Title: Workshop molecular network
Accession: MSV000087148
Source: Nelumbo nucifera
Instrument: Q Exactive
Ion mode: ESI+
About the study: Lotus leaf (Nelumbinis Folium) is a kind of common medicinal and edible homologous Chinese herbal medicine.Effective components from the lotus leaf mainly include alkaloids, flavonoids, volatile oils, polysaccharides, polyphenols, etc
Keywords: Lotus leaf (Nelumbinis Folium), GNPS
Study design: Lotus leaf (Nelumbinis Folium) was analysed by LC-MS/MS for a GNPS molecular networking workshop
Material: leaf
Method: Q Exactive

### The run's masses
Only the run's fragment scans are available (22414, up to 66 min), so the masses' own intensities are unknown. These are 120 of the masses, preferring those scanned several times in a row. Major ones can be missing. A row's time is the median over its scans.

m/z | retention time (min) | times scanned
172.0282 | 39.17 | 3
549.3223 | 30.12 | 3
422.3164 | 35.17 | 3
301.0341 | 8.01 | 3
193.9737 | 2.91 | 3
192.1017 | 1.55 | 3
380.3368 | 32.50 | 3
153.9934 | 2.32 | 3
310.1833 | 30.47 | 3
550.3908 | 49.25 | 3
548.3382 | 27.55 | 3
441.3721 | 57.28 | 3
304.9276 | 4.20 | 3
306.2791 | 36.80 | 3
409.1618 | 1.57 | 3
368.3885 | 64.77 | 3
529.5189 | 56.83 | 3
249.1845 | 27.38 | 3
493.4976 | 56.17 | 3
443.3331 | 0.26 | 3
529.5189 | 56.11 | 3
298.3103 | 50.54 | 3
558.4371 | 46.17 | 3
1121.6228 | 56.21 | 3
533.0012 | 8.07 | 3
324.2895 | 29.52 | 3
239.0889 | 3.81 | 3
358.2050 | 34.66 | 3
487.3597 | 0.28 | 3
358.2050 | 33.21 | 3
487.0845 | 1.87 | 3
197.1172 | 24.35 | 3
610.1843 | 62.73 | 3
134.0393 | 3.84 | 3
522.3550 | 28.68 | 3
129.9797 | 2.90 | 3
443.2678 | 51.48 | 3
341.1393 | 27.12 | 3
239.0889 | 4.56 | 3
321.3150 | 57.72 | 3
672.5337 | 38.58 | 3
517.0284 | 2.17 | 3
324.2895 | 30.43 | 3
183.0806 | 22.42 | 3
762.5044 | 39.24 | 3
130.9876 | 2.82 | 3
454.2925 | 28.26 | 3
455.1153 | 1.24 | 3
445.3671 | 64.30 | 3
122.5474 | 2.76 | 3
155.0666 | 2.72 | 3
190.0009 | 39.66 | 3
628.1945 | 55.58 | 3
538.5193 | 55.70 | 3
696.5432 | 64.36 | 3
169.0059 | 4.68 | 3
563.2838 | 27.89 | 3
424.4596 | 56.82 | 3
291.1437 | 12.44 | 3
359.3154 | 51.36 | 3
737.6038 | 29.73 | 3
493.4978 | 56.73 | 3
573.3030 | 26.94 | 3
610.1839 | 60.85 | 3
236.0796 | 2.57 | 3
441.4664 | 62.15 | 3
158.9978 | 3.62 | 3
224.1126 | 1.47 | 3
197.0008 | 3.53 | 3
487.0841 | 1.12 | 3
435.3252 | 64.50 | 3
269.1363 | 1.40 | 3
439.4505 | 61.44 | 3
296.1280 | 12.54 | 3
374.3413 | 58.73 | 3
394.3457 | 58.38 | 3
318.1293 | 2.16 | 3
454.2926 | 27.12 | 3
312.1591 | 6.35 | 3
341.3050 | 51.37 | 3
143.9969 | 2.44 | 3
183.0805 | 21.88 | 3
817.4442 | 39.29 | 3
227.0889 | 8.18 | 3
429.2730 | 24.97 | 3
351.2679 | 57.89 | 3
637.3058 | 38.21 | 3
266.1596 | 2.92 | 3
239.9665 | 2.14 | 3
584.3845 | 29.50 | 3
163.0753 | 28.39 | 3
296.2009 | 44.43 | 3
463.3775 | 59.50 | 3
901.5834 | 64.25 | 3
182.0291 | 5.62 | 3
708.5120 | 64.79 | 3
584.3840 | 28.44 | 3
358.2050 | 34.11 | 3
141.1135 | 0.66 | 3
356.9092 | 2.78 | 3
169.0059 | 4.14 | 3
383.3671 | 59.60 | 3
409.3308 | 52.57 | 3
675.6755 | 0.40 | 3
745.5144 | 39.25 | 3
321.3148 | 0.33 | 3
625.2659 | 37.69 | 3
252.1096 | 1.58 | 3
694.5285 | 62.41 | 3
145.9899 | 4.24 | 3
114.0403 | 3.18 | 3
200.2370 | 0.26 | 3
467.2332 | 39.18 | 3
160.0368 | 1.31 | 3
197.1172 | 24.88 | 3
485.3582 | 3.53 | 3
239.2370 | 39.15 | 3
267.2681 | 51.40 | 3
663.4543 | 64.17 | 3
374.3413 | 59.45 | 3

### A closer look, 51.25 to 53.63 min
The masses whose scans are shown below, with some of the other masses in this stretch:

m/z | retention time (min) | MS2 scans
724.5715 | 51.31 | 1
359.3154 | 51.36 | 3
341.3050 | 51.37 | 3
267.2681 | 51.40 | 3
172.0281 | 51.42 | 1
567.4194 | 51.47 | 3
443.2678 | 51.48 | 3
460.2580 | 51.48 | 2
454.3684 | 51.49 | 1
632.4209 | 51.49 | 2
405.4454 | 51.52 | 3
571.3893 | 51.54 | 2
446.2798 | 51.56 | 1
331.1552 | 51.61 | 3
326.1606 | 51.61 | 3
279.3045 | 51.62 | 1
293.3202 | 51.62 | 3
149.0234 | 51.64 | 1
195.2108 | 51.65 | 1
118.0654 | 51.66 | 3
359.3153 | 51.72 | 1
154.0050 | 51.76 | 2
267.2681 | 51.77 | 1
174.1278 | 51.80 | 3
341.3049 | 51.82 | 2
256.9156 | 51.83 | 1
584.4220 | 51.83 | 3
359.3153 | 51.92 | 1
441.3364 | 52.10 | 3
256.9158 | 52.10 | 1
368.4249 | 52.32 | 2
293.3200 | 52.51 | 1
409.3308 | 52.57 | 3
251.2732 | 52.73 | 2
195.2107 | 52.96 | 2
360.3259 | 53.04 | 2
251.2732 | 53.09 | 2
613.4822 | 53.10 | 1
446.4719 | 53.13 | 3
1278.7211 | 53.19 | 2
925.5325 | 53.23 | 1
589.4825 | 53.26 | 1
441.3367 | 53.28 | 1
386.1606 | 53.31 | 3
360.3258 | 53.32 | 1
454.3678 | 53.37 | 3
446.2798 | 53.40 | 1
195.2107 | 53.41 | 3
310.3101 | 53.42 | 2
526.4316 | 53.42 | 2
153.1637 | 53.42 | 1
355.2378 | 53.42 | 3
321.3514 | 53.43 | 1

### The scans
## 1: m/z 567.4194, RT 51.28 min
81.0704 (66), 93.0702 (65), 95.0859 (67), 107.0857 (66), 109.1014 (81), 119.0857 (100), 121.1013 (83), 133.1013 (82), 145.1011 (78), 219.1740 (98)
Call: Ion C40H55O2+, likely [M+H]+ of C40H54O2; structure open. Confidence 0.85.
Peak assignments:
  219.1740: C15H23O+
  145.1011: C11H13+
  133.1013: C10H13+
  121.1013: C9H13+
  119.0857: C9H11+
  109.1014: C8H13+
  107.0857: C8H11+
  95.0859: C7H11+
  93.0702: C7H9+
  81.0704: C6H9+

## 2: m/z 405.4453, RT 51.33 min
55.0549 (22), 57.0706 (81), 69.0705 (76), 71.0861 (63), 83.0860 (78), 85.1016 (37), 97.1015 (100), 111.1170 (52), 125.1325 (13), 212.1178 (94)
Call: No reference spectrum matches. No confident formula. By mass alone: 125.1325 C9H17+, 111.1170 C8H15+, 97.1015 C7H13+, 85.1016 C6H13+, 83.0860 C6H11+, 71.0861 C5H11+.

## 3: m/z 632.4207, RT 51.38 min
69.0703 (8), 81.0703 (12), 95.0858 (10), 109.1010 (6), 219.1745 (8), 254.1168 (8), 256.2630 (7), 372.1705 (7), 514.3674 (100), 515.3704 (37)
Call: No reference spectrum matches. No confident formula. By mass alone: 109.1010 C8H13+, 95.0858 C7H11+, 81.0703 C6H9+, 69.0703 C5H9+.

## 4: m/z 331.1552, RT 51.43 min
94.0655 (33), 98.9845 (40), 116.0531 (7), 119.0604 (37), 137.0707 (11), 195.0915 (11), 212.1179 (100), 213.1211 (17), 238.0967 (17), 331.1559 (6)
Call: Tentative composition C20H19N4O+. Confidence 0.69.
Ranked candidates for C20H18N4O [M+H]+:
  1-(N,N'-diphenylcarbamimidoyl)-3-phenylurea, O=C(NC(=Nc1ccccc1)Nc1ccccc1)Nc1ccccc1, p=0.34
  none of these, p=0.66
Peak assignments:
  331.1559: C20H19N4O+ (precursor)
  212.1179: C13H14N3+
  195.0915: C13H11N2+
  137.0707: C7H9N2O+
  119.0604: C7H7N2+
  94.0655: C6H8N+

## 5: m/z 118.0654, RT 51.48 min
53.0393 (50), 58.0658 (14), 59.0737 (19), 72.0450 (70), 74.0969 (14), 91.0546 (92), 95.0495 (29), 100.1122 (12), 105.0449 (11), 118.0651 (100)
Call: Composition C8H8N+; not identified further.

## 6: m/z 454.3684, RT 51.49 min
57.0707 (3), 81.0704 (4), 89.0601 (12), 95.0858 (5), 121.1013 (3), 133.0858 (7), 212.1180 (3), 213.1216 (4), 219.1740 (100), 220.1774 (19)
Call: Tentative composition C30H48NO2+. Confidence 0.51.
Peak assignments:
  219.1740: C15H23O+
  95.0858: C7H11+

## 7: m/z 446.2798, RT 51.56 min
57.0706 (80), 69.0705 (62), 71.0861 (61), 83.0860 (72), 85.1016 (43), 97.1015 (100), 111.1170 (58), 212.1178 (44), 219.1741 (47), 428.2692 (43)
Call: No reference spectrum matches. No confident formula. Neutral losses: H2O to 428.2692. By mass alone: 111.1170 C8H15+, 97.1015 C7H13+, 85.1016 C6H13+, 83.0860 C6H11+.

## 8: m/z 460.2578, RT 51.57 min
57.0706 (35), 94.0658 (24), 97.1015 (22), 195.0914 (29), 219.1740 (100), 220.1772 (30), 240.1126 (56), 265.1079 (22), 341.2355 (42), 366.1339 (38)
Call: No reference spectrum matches. No confident formula. By mass alone: 97.1015 C7H13+.

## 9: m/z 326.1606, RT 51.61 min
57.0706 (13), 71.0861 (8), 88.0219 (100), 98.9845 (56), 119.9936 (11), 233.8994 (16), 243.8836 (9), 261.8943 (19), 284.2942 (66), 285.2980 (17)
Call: Tentatively CN(C)C(=S)Sc1cc(C(C)(C)C)c(O)c(C(C)(C)C)c1 or a related isomer (C17H27NOS2, [M+H]+). Much of the strong signal is not assigned to this ion.

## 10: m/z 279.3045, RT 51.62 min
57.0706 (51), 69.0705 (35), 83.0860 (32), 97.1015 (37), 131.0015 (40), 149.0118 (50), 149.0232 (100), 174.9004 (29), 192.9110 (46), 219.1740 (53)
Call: Composition C20H39+; not identified further. Much of the strong signal is not assigned to this ion.

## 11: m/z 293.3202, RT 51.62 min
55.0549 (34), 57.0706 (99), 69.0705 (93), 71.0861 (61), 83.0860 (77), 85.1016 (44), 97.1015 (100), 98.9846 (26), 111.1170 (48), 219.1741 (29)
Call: Composition C21H41+; not identified further. Confidence 0.93.
Peak assignments:
  111.1170: C8H15+
  97.1015: C7H13+
  85.1016: C6H13+
  83.0860: C6H11+
  71.0861: C5H11+
  69.0705: C5H9+
  57.0706: C4H9+
  55.0549: C4H7+

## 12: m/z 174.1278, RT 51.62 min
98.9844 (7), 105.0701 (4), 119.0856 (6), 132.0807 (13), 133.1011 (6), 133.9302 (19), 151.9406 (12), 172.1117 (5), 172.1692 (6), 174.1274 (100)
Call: Tentative composition C12H16N+. A better scan would help confirm this.

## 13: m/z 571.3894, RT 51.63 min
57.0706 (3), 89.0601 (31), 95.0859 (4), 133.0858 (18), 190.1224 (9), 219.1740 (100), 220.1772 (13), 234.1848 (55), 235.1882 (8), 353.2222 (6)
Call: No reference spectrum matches. No confident formula. By mass alone: 133.0858 C6H13O3+, 89.0601 C4H9O2+.

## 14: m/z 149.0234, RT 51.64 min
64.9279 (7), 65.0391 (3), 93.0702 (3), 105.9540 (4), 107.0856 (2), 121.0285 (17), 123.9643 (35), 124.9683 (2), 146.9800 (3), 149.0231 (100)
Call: Tentative composition C8H5O3+.

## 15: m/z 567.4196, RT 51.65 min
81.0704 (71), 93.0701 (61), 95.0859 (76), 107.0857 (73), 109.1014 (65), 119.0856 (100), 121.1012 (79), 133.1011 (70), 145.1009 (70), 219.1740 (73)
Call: Ion C40H55O2+, likely [M+H]+ of C40H54O2; structure open. Confidence 0.82.
Peak assignments:
  219.1740: C15H23O+
  145.1009: C11H13+
  133.1011: C10H13+
  121.1012: C9H13+
  119.0856: C9H11+
  109.1014: C8H13+
  107.0857: C8H11+
  95.0859: C7H11+
  93.0701: C7H9+
  81.0704: C6H9+

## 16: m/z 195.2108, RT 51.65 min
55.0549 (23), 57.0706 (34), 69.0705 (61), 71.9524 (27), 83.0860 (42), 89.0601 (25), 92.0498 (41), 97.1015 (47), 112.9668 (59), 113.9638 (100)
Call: Composition C14H27+; not identified further.

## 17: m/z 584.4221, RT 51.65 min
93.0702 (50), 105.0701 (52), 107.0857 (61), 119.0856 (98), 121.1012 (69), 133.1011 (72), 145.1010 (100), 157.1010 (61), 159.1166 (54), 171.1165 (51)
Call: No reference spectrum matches. No confident formula. By mass alone: 171.1165 C13H15+, 159.1166 C12H15+, 157.1010 C12H13+, 145.1010 C11H13+, 133.1011 C10H13+, 121.1012 C9H13+, 119.0856 C9H11+, 107.0857 C8H11+, 105.0701 C8H9+, 93.0702 C7H9+.

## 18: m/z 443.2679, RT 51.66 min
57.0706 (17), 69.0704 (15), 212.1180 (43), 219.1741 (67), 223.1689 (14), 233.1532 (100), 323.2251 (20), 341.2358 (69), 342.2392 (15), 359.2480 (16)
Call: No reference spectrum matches. No confident formula. By mass alone: 69.0704 C5H9+.

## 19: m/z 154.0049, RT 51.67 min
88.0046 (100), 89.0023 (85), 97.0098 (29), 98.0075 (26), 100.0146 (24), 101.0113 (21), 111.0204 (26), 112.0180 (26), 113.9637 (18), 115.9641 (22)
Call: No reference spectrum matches. No confident formula.

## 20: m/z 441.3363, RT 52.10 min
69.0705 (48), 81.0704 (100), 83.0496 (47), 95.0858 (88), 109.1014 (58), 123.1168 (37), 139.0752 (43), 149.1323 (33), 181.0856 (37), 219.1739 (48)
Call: Composition C29H45O3+; not identified further. Confidence 0.99.
Peak assignments:
  219.1739: C15H23O+
  181.0856: C10H13O3+
  149.1323: C11H17+
  139.0752: C8H11O2+
  123.1168: C9H15+
  109.1014: C8H13+
  95.0858: C7H11+
  83.0496: C5H7O+
  81.0704: C6H9+
  69.0705: C5H9+

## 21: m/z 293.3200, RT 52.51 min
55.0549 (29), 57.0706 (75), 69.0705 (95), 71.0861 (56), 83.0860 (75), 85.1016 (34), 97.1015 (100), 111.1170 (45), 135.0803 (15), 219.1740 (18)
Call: Composition C21H41+; not identified further. Confidence 0.93.
Peak assignments:
  111.1170: C8H15+
  97.1015: C7H13+
  85.1016: C6H13+
  83.0860: C6H11+
  71.0861: C5H11+
  69.0705: C5H9+
  57.0706: C4H9+
  55.0549: C4H7+

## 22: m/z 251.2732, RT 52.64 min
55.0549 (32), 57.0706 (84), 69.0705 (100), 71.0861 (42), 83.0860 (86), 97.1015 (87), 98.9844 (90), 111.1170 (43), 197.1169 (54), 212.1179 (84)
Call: Composition C18H35+; not identified further. Confidence 0.98.
Peak assignments:
  111.1170: C8H15+
  97.1015: C7H13+
  83.0860: C6H11+
  71.0861: C5H11+
  69.0705: C5H9+
  57.0706: C4H9+
  55.0549: C4H7+

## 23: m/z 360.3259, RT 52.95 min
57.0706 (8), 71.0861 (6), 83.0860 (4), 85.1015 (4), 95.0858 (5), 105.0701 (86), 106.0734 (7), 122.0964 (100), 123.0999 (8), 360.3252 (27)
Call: Ion C24H42NO+, likely [M+H]+ of C24H41NO; structure open. Confidence 0.98.
Peak assignments:
  360.3252: C24H42NO+ (precursor)
  122.0964: C8H12N+
  105.0701: C8H9+
  95.0858: C7H11+
  85.1015: C6H13+
  71.0861: C5H11+
  57.0706: C4H9+

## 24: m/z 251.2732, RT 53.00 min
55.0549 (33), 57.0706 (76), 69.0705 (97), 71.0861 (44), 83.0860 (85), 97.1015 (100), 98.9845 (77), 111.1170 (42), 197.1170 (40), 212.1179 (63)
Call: Composition C18H35+; not identified further. Confidence 0.98.
Peak assignments:
  111.1170: C8H15+
  97.1015: C7H13+
  83.0860: C6H11+
  71.0861: C5H11+
  69.0705: C5H9+
  57.0706: C4H9+
  55.0549: C4H7+

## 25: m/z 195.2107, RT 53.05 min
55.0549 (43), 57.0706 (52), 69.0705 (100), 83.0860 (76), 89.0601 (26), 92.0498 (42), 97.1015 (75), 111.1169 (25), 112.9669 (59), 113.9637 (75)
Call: Composition C14H27+; not identified further. Confidence 0.99.
Peak assignments:
  111.1169: C8H15+ (C6H12 lost)
  97.1015: C7H13+ (C7H14 lost)
  83.0860: C6H11+
  69.0705: C5H9+
  57.0706: C4H9+
  55.0549: C4H7+

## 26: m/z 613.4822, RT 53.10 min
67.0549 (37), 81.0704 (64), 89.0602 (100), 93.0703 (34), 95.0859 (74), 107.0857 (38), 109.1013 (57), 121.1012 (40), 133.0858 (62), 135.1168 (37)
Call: Tentative composition C39H65O5+.
Peak assignments:
  135.1168: C10H15+
  121.1012: C9H13+
  109.1013: C8H13+
  107.0857: C8H11+
  95.0859: C7H11+
  93.0703: C7H9+
  81.0704: C6H9+
  67.0549: C5H7+

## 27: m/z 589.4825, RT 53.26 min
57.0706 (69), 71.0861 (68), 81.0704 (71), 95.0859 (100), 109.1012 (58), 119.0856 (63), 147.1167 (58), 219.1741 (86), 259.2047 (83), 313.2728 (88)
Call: Ion C37H65O5+, likely [M+H]+ of C37H64O5; structure open. Confidence 0.89. Class: Glycerolipids.
Peak assignments:
  219.1741: C15H23O+
  147.1167: C11H15+
  119.0856: C9H11+
  109.1012: C8H13+
  95.0859: C7H11+
  81.0704: C6H9+
  71.0861: C5H11+
  57.0706: C4H9+

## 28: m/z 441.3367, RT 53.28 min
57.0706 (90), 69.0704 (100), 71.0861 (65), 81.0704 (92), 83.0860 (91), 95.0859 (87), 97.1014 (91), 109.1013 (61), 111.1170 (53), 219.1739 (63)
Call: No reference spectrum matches. No confident formula. By mass alone: 111.1170 C8H15+, 109.1013 C8H13+, 97.1014 C7H13+, 95.0859 C7H11+, 83.0860 C6H11+, 81.0704 C6H9+, 71.0861 C5H11+.

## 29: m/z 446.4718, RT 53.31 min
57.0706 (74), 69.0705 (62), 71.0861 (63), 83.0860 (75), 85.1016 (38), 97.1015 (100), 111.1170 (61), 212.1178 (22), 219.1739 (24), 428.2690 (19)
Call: Tentative composition C31H60N+. Confidence 0.82.
Peak assignments:
  111.1170: C8H15+
  97.1015: C7H13+
  85.1016: C6H13+
  83.0860: C6H11+
  71.0861: C5H11+
  69.0705: C5H9+
  57.0706: C4H9+

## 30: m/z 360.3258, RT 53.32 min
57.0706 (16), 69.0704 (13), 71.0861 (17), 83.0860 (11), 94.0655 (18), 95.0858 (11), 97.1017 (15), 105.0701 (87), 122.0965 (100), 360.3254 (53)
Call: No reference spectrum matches. Formula candidates: C24H42NO+, score 0.91. If right, neutral C24H41NO, [M+H]+. If C24H42NO+: peaks explained: 122.0965 C8H12N+, 105.0701 C8H9+, 97.1017 C7H13+, 95.0858 C7H11+, 94.0655 C6H8N+, 83.0860 C6H11+, 71.0861 C5H11+, 69.0704 C5H9+, 57.0706 C4H9+.

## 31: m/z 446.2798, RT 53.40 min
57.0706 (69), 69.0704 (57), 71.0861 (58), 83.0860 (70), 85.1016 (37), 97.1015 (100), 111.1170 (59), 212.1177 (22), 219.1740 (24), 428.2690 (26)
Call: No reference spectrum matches. No confident formula. Neutral losses: H2O to 428.2690. By mass alone: 111.1170 C8H15+, 97.1015 C7H13+, 85.1016 C6H13+, 83.0860 C6H11+, 71.0861 C5H11+.

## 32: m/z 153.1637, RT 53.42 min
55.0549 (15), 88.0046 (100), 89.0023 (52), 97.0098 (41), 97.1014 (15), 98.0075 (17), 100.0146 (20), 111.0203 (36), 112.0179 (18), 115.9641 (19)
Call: Tentative composition C11H21+. Much of the strong signal is not assigned to this ion.

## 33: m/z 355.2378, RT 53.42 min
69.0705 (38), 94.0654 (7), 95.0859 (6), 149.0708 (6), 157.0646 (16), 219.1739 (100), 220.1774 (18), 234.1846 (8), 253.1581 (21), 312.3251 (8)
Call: Tentative composition C22H31N2O2+. This spectrum alone may not be enough to confirm it. Confidence 0.65.
Ranked candidates for C22H30N2O2 [M+H]+:
  1-[(3,5-ditert-butyl-4-hydroxyphenyl)methyl]-3-phenylurea, CC(C)(C)c1cc(CNC(=O)Nc2ccccc2)cc(C(C)(C)C)c1O, p=0.20
  none of these, p=0.80
Peak assignments:
  253.1581: C18H21O+
  234.1846: C15H24NO+
  219.1739: C15H23O+
  157.0646: C11H9O+
  149.0708: C8H9N2O+
  95.0859: C7H11+
  94.0654: C6H8N+
  69.0705: C5H9+

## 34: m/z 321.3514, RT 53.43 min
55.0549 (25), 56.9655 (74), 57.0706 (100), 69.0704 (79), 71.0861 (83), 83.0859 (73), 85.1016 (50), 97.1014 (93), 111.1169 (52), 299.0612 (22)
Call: Tentative composition C23H45+. Confidence 0.59.
Peak assignments:
  111.1169: C8H15+
  97.1014: C7H13+
  85.1016: C6H13+
  83.0859: C6H11+
  71.0861: C5H11+
  69.0704: C5H9+
  57.0706: C4H9+
  55.0549: C4H7+

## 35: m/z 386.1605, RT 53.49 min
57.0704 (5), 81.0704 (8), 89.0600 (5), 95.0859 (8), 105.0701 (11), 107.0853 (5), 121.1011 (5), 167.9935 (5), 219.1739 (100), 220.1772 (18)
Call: Tentative composition C22H28NOS2+. Confidence 0.78.
Peak assignments:
  219.1739: C15H23O+
  167.9935: C7H6NS2+
  121.1011: C9H13+
  107.0853: C8H11+
  105.0701: C8H9+
  95.0859: C7H11+
  81.0704: C6H9+
  57.0704: C4H9+

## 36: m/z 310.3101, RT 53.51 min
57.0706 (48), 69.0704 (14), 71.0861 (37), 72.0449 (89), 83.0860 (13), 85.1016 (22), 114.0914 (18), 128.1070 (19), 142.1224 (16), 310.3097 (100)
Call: Composition C20H40NO+; not identified further. Confidence 1.00.
Peak assignments:
  310.3097: C20H40NO+ (precursor)
  142.1224: C8H16NO+
  128.1070: C7H14NO+
  114.0914: C6H12NO+
  85.1016: C6H13+
  83.0860: C6H11+
  72.0449: C3H6NO+
  71.0861: C5H11+
  69.0704: C5H9+
  57.0706: C4H9+

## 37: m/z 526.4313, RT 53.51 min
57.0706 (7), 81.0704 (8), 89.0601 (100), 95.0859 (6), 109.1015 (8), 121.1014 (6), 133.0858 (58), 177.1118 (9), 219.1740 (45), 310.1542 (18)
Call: Ion C27H60NO8+, likely [M+NH4]+ of C27H56O8; structure open. A better scan would help confirm this. Confidence 0.92.
Ranked candidates for C27H56O8 [M+NH4]+:
  CCCCCCCCCCCCCOCCOCCOCCOCCOCCOCCOCCO, p=0.17
  CCCCCCCCCCCC(C)OCCOCCOCCOCCOCCOCCOCCO (in silico), p=0.09
  none of these, p=0.74
Peak assignments:
  219.1740: C15H23O+
  121.1014: C9H13+
  109.1015: C8H13+
  95.0859: C7H11+
  81.0704: C6H9+
  57.0706: C4H9+

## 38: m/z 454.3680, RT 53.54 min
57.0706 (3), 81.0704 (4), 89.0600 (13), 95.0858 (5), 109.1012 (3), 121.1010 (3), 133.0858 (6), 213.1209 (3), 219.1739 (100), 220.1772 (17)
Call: Tentative composition C30H48NO2+. Confidence 0.51.
Peak assignments:
  219.1739: C15H23O+
  95.0858: C7H11+

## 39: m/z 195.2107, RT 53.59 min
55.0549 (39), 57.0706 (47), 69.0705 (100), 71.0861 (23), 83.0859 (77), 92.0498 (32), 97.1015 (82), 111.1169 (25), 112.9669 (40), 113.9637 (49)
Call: Composition C14H27+; not identified further. Confidence 0.99.
Peak assignments:
  111.1169: C8H15+ (C6H12 lost)
  97.1015: C7H13+ (C7H14 lost)
  83.0859: C6H11+
  71.0861: C5H11+
  69.0705: C5H9+
  57.0706: C4H9+
  55.0549: C4H7+

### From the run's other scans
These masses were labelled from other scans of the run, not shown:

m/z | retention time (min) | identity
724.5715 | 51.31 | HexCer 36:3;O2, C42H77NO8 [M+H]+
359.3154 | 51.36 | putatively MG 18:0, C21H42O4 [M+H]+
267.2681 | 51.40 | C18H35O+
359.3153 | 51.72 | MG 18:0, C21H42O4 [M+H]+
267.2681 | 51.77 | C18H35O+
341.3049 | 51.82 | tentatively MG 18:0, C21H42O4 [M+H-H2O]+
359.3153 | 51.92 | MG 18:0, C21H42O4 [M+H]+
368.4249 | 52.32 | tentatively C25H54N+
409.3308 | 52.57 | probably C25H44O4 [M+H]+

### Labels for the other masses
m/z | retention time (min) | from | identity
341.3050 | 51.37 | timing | probably [M+H-H2O]+ of the molecule that gives 359.3154 (putatively MG 18:0)
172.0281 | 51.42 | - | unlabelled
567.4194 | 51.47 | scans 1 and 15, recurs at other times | probably C40H54O2 [M+H]+ (perhaps background, or a peak's tail)
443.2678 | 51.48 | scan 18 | unlabelled
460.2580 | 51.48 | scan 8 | unlabelled
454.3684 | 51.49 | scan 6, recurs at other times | tentatively C30H48NO2+ (perhaps background, or a peak's tail)
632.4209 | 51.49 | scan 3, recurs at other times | unlabelled (perhaps background, or a peak's tail)
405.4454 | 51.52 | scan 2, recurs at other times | unlabelled (perhaps background, or a peak's tail)
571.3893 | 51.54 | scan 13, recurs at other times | unlabelled (perhaps background, or a peak's tail)
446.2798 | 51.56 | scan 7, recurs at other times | unlabelled (perhaps background, or a peak's tail)
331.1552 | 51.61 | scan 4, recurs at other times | tentatively C20H19N4O+ (perhaps background, or a peak's tail)
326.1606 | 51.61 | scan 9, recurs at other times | tentatively CN(C)C(=S)Sc1cc(C(C)(C)C)c(O)c(C(C)(C)C)c1 or an isomer, C17H27NOS2 [M+H]+ (the spectrum may be mixed) (perhaps background, or a peak's tail)
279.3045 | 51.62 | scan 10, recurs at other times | probably C20H39+ (the spectrum may be mixed) (perhaps background, or a peak's tail)
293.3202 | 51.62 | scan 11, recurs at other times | C21H41+ (perhaps background, or a peak's tail)
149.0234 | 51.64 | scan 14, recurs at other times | tentatively C8H5O3+ (perhaps background, or a peak's tail)
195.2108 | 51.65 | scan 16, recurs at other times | probably C14H27+ (perhaps background, or a peak's tail)
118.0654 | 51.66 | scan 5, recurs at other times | probably C8H8N+ (perhaps background, or a peak's tail)
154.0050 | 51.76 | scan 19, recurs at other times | unlabelled (perhaps background, or a peak's tail)
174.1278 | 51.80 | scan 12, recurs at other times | tentatively C12H16N+ (perhaps background, or a peak's tail)
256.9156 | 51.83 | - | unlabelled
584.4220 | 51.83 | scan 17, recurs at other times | unlabelled (perhaps background, or a peak's tail)
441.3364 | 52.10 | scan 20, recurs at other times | C29H45O3+ (perhaps background, or a peak's tail)
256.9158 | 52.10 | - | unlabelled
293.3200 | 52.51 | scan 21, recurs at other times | C21H41+ (perhaps background, or a peak's tail)
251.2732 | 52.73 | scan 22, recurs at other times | C18H35+ (perhaps background, or a peak's tail)
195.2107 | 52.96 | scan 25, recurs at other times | C14H27+ (perhaps background, or a peak's tail)
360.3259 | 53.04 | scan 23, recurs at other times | probably C24H41NO [M+H]+ (perhaps background, or a peak's tail)
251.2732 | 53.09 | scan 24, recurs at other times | C18H35+ (perhaps background, or a peak's tail)
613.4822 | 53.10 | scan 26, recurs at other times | tentatively C39H65O5+ (perhaps background, or a peak's tail)
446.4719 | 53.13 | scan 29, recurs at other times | tentatively C31H60N+ (perhaps background, or a peak's tail)
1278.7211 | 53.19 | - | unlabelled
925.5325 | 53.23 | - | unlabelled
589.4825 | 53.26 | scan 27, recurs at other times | probably C37H64O5 [M+H]+ (perhaps background, or a peak's tail)
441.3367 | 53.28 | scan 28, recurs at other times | unlabelled (perhaps background, or a peak's tail)
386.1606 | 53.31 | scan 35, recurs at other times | tentatively C22H28NOS2+ (perhaps background, or a peak's tail)
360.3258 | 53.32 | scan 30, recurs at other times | unlabelled (perhaps background, or a peak's tail)
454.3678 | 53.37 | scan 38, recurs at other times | tentatively C30H48NO2+ (perhaps background, or a peak's tail)
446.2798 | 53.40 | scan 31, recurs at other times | unlabelled (perhaps background, or a peak's tail)
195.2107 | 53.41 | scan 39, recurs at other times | C14H27+ (perhaps background, or a peak's tail)
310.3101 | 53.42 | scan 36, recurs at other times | C20H40NO+ (perhaps background, or a peak's tail)
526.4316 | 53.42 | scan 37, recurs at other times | probably C27H56O8 [M+NH4]+ (perhaps background, or a peak's tail)
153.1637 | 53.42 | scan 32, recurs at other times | tentatively C11H21+ (the spectrum may be mixed) (perhaps background, or a peak's tail)
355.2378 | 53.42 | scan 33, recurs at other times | tentatively C22H31N2O2+ (perhaps background, or a peak's tail)
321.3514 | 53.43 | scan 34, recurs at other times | tentatively C23H45+ (perhaps background, or a peak's tail)

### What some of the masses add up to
- At 51.36 min, 2 masses probably come from one molecule, putatively MG 18:0 (C21H42O4): 359.3154 [M+H]+ and 341.3050 [M+H-H2O]+.